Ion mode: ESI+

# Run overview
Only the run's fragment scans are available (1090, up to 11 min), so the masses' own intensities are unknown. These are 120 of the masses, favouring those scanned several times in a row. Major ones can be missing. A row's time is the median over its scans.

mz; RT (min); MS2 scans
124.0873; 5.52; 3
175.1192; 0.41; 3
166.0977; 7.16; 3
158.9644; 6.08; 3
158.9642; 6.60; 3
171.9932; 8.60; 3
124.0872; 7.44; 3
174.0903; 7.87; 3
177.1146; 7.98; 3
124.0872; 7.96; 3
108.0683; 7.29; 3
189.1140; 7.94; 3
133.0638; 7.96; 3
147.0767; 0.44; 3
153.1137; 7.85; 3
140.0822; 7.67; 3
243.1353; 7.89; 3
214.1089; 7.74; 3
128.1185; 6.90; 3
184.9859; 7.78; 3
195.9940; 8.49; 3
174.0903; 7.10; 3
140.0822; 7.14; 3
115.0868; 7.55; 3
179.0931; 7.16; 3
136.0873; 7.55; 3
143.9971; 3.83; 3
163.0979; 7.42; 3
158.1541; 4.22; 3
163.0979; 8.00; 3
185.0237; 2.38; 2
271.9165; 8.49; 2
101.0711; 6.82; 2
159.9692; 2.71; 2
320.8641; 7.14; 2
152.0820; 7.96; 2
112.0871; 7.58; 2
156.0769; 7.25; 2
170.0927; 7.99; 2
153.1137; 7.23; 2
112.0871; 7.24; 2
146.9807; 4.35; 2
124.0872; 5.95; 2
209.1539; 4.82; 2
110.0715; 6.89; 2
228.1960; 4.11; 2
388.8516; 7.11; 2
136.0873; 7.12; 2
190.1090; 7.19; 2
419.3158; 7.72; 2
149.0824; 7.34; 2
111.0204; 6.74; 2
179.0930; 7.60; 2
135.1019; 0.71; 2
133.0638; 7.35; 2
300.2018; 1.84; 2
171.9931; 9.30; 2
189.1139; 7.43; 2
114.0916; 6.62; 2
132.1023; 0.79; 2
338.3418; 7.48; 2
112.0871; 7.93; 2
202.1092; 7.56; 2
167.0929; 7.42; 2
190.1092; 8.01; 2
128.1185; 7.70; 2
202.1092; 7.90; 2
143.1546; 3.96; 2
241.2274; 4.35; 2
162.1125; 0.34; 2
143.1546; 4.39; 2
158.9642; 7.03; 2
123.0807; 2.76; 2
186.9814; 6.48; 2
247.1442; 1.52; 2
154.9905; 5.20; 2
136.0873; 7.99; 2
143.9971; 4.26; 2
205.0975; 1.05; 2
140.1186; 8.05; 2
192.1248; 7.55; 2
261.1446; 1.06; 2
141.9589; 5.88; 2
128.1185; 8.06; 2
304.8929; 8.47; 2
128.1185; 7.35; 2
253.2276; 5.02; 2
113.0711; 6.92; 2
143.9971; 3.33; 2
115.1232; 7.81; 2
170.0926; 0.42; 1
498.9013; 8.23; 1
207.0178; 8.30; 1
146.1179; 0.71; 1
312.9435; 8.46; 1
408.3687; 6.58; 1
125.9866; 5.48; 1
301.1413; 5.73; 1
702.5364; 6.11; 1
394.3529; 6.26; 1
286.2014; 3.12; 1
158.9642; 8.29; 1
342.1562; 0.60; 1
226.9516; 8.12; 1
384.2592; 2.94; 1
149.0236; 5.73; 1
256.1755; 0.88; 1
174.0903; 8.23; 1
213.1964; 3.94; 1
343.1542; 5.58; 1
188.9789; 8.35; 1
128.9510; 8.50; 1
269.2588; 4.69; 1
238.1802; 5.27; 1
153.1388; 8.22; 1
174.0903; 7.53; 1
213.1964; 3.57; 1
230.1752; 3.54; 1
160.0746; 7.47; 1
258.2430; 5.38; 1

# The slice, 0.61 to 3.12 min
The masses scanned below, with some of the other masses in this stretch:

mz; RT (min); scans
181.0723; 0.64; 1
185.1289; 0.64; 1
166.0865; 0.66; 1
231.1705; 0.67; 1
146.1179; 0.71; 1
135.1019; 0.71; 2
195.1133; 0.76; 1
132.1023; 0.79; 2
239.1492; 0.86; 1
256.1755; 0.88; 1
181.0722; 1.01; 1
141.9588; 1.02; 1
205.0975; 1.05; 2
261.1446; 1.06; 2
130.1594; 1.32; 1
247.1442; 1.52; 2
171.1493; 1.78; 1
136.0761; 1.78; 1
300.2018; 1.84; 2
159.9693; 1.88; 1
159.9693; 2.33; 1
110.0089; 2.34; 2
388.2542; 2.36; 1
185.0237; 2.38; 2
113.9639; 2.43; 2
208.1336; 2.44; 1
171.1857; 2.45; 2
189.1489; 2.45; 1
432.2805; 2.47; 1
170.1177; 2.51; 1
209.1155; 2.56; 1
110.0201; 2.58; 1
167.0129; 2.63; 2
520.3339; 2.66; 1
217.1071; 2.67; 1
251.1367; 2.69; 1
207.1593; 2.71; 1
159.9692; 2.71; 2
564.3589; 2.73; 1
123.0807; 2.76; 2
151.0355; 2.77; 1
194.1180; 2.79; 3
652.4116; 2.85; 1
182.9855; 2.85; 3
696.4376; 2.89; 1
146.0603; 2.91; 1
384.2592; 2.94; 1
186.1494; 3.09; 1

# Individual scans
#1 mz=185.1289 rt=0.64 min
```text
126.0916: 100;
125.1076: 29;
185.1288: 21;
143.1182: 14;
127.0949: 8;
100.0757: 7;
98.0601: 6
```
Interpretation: Composition C9H17N2O2+; not identified further.
Annotated peaks: 98.0601 C5H8NO+ (C4H9NO lost) | 100.0757 C5H10NO+ (C4H7NO lost) | 125.1076 C7H13N2+ (C2H4O2 lost) | 126.0916 C7H12NO+ (C2H5NO lost) | 143.1182 C7H15N2O+ (C2H2O lost) | 185.1288 precursor

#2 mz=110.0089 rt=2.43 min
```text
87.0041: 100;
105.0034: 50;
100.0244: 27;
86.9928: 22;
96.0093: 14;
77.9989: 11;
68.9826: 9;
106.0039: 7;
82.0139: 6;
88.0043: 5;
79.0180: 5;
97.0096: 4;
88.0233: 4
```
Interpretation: Probably not a sample metabolite as such: magnesium adduct ion, MgC3H4NO2+.

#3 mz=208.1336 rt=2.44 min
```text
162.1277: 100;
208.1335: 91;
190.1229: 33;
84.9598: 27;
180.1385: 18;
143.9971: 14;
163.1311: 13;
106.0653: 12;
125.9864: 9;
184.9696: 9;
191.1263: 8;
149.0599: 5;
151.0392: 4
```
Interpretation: Composition C12H18NO2+; not identified further. Likely class: Pyridines and derivatives.
Annotated peaks: 106.0653 C7H8N+ | 149.0599 C9H9O2+ (C3H9N lost) | 162.1277 C11H16N+ (CH2O2 lost) | 180.1385 C11H18NO+ (CO lost) | 190.1229 C12H16NO+ (H2O lost) | 208.1335 precursor

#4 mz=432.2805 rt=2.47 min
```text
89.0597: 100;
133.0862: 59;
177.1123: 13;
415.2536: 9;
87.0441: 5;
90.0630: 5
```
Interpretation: [M+NH4]+ of C18H38O10, probably Nonaethylene glycol, OCCOCCOCCOCCOCCOCCOCCOCCOCCO.
Possible structures for C18H38O10 [M+NH4]+ (probability): Nonaethylene glycol, OCCOCCOCCOCCOCCOCCOCCOCCOCCO (0.88) | something else (0.12)
Annotated peaks: 87.0441 C4H7O2+ | 89.0597 C4H9O2+ | 133.0862 C6H13O3+ | 177.1123 C8H17O4+ | 415.2536 C18H39O10+ (NH3 lost)

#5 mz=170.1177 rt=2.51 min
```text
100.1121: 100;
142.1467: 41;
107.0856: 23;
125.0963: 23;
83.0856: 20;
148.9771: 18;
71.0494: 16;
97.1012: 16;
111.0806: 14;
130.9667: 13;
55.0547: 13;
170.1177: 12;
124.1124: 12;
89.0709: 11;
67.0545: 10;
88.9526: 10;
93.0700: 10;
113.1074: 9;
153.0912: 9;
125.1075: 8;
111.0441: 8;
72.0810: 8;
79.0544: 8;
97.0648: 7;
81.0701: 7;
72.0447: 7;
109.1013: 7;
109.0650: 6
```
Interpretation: Ion C9H16NO2+, likely [M+H]+ of C9H15NO2; structure open.
Annotated peaks: 55.0547 C4H7+ | 67.0545 C5H7+ | 71.0494 C4H7O+ (C5H9NO lost) | 72.0447 C3H6NO+ (C6H10O lost) | 72.0810 C4H10N+ (C5H6O2 lost) | 79.0544 C6H7+ (C3H9NO2 lost) | 81.0701 C6H9+ (C3H7NO2 lost) | 83.0856 C6H11+ (C3H5NO2 lost) | 93.0700 C7H9+ (C2H7NO2 lost) | 97.0648 C6H9O+ (C3H7NO lost) | 97.1012 C7H13+ (C2H3NO2 lost) | 100.1121 C6H14N+ (C3H2O2 lost) | 107.0856 C8H11+ (CH5NO2 lost) | 109.0650 C7H9O+ (C2H7NO lost) | 109.1013 C8H13+ (CH3NO2 lost) | 111.0441 C6H7O2+ (C3H9N lost) | 111.0806 C7H11O+ (C2H5NO lost) | 124.1124 C8H14N+ (CH2O2 lost) | 125.0963 C8H13O+ (CH3NO lost) | 153.0912 C9H13O2+ (NH3 lost) | 170.1177 precursor

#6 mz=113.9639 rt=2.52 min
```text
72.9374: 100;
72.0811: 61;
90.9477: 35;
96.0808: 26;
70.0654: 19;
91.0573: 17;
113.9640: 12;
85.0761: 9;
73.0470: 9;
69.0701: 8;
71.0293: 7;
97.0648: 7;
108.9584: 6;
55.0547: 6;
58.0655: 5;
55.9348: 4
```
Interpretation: Probably not a sample metabolite as such: iron adduct ion, FeC2H4NO+. A better scan would help confirm this.

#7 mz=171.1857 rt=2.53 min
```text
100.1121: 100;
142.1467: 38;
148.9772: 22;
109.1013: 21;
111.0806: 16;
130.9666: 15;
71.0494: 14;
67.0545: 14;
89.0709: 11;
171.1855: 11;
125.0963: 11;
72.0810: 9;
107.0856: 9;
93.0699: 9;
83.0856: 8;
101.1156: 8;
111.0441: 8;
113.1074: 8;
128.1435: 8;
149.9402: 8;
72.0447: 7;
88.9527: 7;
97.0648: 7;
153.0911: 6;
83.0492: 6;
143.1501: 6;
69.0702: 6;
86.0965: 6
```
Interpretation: Ion C10H23N2+, likely [M+H]+ of C10H22N2; structure open.
Annotated peaks: 67.0545 C5H7+ | 69.0702 C5H9+ | 72.0810 C4H10N+ (C6H13N lost) | 83.0856 C6H11+ (C4H12N2 lost) | 86.0965 C5H12N+ (C5H11N lost) | 93.0699 C7H9+ | 100.1121 C6H14N+ (C4H9N lost) | 113.1074 C6H13N2+ (C4H10 lost) | 128.1435 C8H18N+ (C2H5N lost) | 171.1855 precursor

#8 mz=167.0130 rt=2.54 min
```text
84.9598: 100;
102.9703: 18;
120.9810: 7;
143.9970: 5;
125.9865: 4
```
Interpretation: Likely inorganic or metal-containing ion.

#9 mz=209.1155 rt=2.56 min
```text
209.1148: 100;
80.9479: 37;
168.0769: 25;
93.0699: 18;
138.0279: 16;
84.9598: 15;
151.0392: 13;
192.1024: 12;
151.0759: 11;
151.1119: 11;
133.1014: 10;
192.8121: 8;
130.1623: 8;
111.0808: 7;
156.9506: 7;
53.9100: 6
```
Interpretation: Tentative composition C10H18NaO3+. This spectrum alone may not be enough to confirm it.

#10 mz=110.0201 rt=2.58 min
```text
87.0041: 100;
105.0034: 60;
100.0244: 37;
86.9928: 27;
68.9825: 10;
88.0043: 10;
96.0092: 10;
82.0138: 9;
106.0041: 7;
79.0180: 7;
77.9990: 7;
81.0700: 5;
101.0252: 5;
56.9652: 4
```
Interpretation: Likely inorganic or metal-containing ion.

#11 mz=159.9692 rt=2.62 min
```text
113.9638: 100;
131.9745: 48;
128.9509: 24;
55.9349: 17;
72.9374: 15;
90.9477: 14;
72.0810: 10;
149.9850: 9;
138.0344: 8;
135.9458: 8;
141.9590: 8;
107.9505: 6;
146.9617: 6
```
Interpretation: Likely inorganic or metal-containing ion.

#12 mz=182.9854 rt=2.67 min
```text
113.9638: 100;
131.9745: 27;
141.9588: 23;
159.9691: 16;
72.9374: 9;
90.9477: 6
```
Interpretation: Likely inorganic or metal-containing ion.

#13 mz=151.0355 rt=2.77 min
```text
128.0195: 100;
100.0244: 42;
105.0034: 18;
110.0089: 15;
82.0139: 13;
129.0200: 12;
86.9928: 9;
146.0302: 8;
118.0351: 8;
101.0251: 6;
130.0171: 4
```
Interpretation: Probably not a sample metabolite as such: magnesium adduct ion, MgC5H7N2O2+.

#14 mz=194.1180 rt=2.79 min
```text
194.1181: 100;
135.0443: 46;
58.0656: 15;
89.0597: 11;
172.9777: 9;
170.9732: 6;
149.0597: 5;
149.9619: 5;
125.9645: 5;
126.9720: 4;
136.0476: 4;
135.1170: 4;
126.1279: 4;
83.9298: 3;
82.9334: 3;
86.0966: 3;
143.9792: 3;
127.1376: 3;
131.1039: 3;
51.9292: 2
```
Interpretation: Tentative composition C11H16NO2+.
Possible structures for C11H16NO2 [M]+ (probability): (3-carboxyphenyl)methyl-trimethylazanium, C[N+](C)(C)Cc1cccc(C(=O)O)c1 (0.47) | (4-carboxyphenyl)methyl-trimethylazanium, C[N+](C)(C)Cc1ccc(C(=O)O)cc1 (0.05) | something else (0.48)
Annotated peaks: 58.0656 C3H8N+ | 86.0966 C5H12N+ | 135.0443 C8H7O2+ (C3H9N lost) | 135.1170 C10H15+ (CHNO2 lost) | 149.0597 C9H9O2+ (C2H7N lost) | 194.1181 precursor

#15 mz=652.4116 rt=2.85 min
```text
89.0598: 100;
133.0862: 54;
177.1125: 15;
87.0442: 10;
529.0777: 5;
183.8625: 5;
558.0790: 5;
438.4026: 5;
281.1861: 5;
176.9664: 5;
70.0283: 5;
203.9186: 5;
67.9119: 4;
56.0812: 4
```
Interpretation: [M+NH4]+ of C28H58O15, probably HO-PEG14-OH, OCCOCCOCCOCCOCCOCCOCCOCCOCCOCCOCCOCCOCCOCCO. Likely class: Organooxygen compounds.
Possible structures for C28H58O15 [M+NH4]+ (probability): HO-PEG14-OH, OCCOCCOCCOCCOCCOCCOCCOCCOCCOCCOCCOCCOCCOCCO (0.83) | something else (0.17)
Annotated peaks: 87.0442 C4H7O2+ | 89.0598 C4H9O2+ | 133.0862 C6H13O3+ | 176.9664 C4HO8+ | 177.1125 C8H17O4+

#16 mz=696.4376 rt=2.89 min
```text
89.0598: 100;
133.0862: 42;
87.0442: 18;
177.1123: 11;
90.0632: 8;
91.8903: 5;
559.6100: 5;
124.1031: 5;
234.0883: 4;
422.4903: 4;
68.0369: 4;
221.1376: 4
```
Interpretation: [M+NH4]+ of C30H62O16, probably HO-PEG15-OH, OCCOCCOCCOCCOCCOCCOCCOCCOCCOCCOCCOCCOCCOCCOCCO. Likely class: Organooxygen compounds.
Possible structures for C30H62O16 [M+NH4]+ (probability): HO-PEG15-OH, OCCOCCOCCOCCOCCOCCOCCOCCOCCOCCOCCOCCOCCOCCOCCO (0.87) | something else (0.13)
Annotated peaks: 87.0442 C4H7O2+ | 89.0598 C4H9O2+ | 133.0862 C6H13O3+ | 177.1123 C8H17O4+

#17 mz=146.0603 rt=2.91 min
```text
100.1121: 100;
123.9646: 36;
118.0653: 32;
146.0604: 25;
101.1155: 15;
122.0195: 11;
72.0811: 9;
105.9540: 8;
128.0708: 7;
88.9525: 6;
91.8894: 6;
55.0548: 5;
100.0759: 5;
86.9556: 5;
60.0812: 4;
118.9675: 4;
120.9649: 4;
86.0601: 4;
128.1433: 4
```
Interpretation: Composition C9H8NO+; not identified further. A better scan would help confirm this. Some main peaks are unassigned, so the spectrum may be mixed.

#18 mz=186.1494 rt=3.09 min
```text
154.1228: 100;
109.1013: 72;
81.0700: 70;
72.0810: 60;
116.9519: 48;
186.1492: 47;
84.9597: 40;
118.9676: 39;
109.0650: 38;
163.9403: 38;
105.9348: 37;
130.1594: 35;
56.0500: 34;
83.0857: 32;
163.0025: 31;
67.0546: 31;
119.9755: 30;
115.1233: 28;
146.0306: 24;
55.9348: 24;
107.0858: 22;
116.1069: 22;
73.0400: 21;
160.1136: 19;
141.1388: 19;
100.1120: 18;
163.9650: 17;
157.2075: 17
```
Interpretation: Composition C10H20NO2+; not identified further.
Annotated peaks: 56.0500 C3H6N+ | 67.0546 C5H7+ | 72.0810 C4H10N+ | 81.0700 C6H9+ | 83.0857 C6H11+ | 100.1120 C6H14N+ (C4H6O2 lost) | 107.0858 C8H11+ | 109.0650 C7H9O+ | 109.1013 C8H13+ (C2H7NO2 lost) | 116.1069 C6H14NO+ (C4H6O lost) | 130.1594 C8H20N+ (C2O2 lost) | 154.1228 C9H16NO+ (CH4O lost) | 186.1492 precursor

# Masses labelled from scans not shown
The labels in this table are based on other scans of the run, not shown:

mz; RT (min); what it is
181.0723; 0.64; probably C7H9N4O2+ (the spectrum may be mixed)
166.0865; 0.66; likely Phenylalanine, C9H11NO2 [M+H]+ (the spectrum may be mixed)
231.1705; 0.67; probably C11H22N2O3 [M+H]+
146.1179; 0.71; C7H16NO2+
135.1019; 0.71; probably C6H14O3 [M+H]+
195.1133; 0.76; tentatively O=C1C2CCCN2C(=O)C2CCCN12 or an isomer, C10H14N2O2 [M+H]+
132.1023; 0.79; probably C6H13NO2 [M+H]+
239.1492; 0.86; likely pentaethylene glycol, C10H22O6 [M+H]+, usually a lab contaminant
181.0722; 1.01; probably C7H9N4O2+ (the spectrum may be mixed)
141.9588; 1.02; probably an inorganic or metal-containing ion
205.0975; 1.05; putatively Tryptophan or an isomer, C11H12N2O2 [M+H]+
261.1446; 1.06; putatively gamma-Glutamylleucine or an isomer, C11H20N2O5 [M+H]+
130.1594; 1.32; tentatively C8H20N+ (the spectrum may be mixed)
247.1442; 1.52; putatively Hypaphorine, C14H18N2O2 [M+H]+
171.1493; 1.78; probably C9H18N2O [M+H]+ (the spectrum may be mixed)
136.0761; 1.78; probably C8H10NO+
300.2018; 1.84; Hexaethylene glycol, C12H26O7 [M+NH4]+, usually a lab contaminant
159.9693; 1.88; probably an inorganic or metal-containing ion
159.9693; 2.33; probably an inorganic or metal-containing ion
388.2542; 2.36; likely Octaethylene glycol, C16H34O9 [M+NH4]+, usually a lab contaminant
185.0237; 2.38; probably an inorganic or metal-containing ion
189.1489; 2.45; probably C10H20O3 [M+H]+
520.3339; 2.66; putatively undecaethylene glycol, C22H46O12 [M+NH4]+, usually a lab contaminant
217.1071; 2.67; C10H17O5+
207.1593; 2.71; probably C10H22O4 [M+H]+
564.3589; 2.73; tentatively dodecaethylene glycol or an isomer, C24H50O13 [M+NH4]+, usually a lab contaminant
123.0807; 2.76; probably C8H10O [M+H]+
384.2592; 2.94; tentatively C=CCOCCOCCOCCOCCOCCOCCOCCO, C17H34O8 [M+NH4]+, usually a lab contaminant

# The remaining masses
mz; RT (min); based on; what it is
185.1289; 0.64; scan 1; C9H17N2O2+
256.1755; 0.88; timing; probably [M+NH4]+ of the molecule that gives 239.1492 (likely pentaethylene glycol), usually a lab contaminant
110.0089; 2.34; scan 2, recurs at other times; probably a magnesium adduct ion (perhaps background, or a peak's tail)
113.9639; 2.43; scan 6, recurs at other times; probably an iron adduct ion (perhaps background, or a peak's tail)
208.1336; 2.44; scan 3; C12H18NO2+
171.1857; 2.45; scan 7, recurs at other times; probably C10H22N2 [M+H]+ (perhaps background, or a peak's tail)
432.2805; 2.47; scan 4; likely Nonaethylene glycol, C18H38O10 [M+NH4]+, usually a lab contaminant
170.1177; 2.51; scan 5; probably C9H15NO2 [M+H]+
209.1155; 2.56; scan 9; tentatively C10H18NaO3+
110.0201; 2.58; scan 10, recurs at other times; probably an inorganic or metal-containing ion (perhaps background, or a peak's tail)
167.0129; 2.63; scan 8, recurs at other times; probably an inorganic or metal-containing ion (perhaps background, or a peak's tail)
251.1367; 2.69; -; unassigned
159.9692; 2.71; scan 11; probably an inorganic or metal-containing ion
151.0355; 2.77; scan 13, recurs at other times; probably a magnesium adduct ion (perhaps background, or a peak's tail)
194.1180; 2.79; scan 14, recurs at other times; tentatively C11H16NO2+ (perhaps background, or a peak's tail)
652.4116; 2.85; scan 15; likely HO-PEG14-OH, C28H58O15 [M+NH4]+, usually a lab contaminant
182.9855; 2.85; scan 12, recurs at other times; probably an inorganic or metal-containing ion (perhaps background, or a peak's tail)
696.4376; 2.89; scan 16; likely HO-PEG15-OH, C30H62O16 [M+NH4]+, usually a lab contaminant
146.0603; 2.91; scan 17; probably C9H8NO+ (the spectrum may be mixed)
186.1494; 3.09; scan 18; C10H20NO2+

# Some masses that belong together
- At 0.86 min, 2 masses probably come from one molecule, likely pentaethylene glycol (C10H22O6), usually a lab contaminant: 239.1492 [M+H]+ and 256.1755 [M+NH4]+.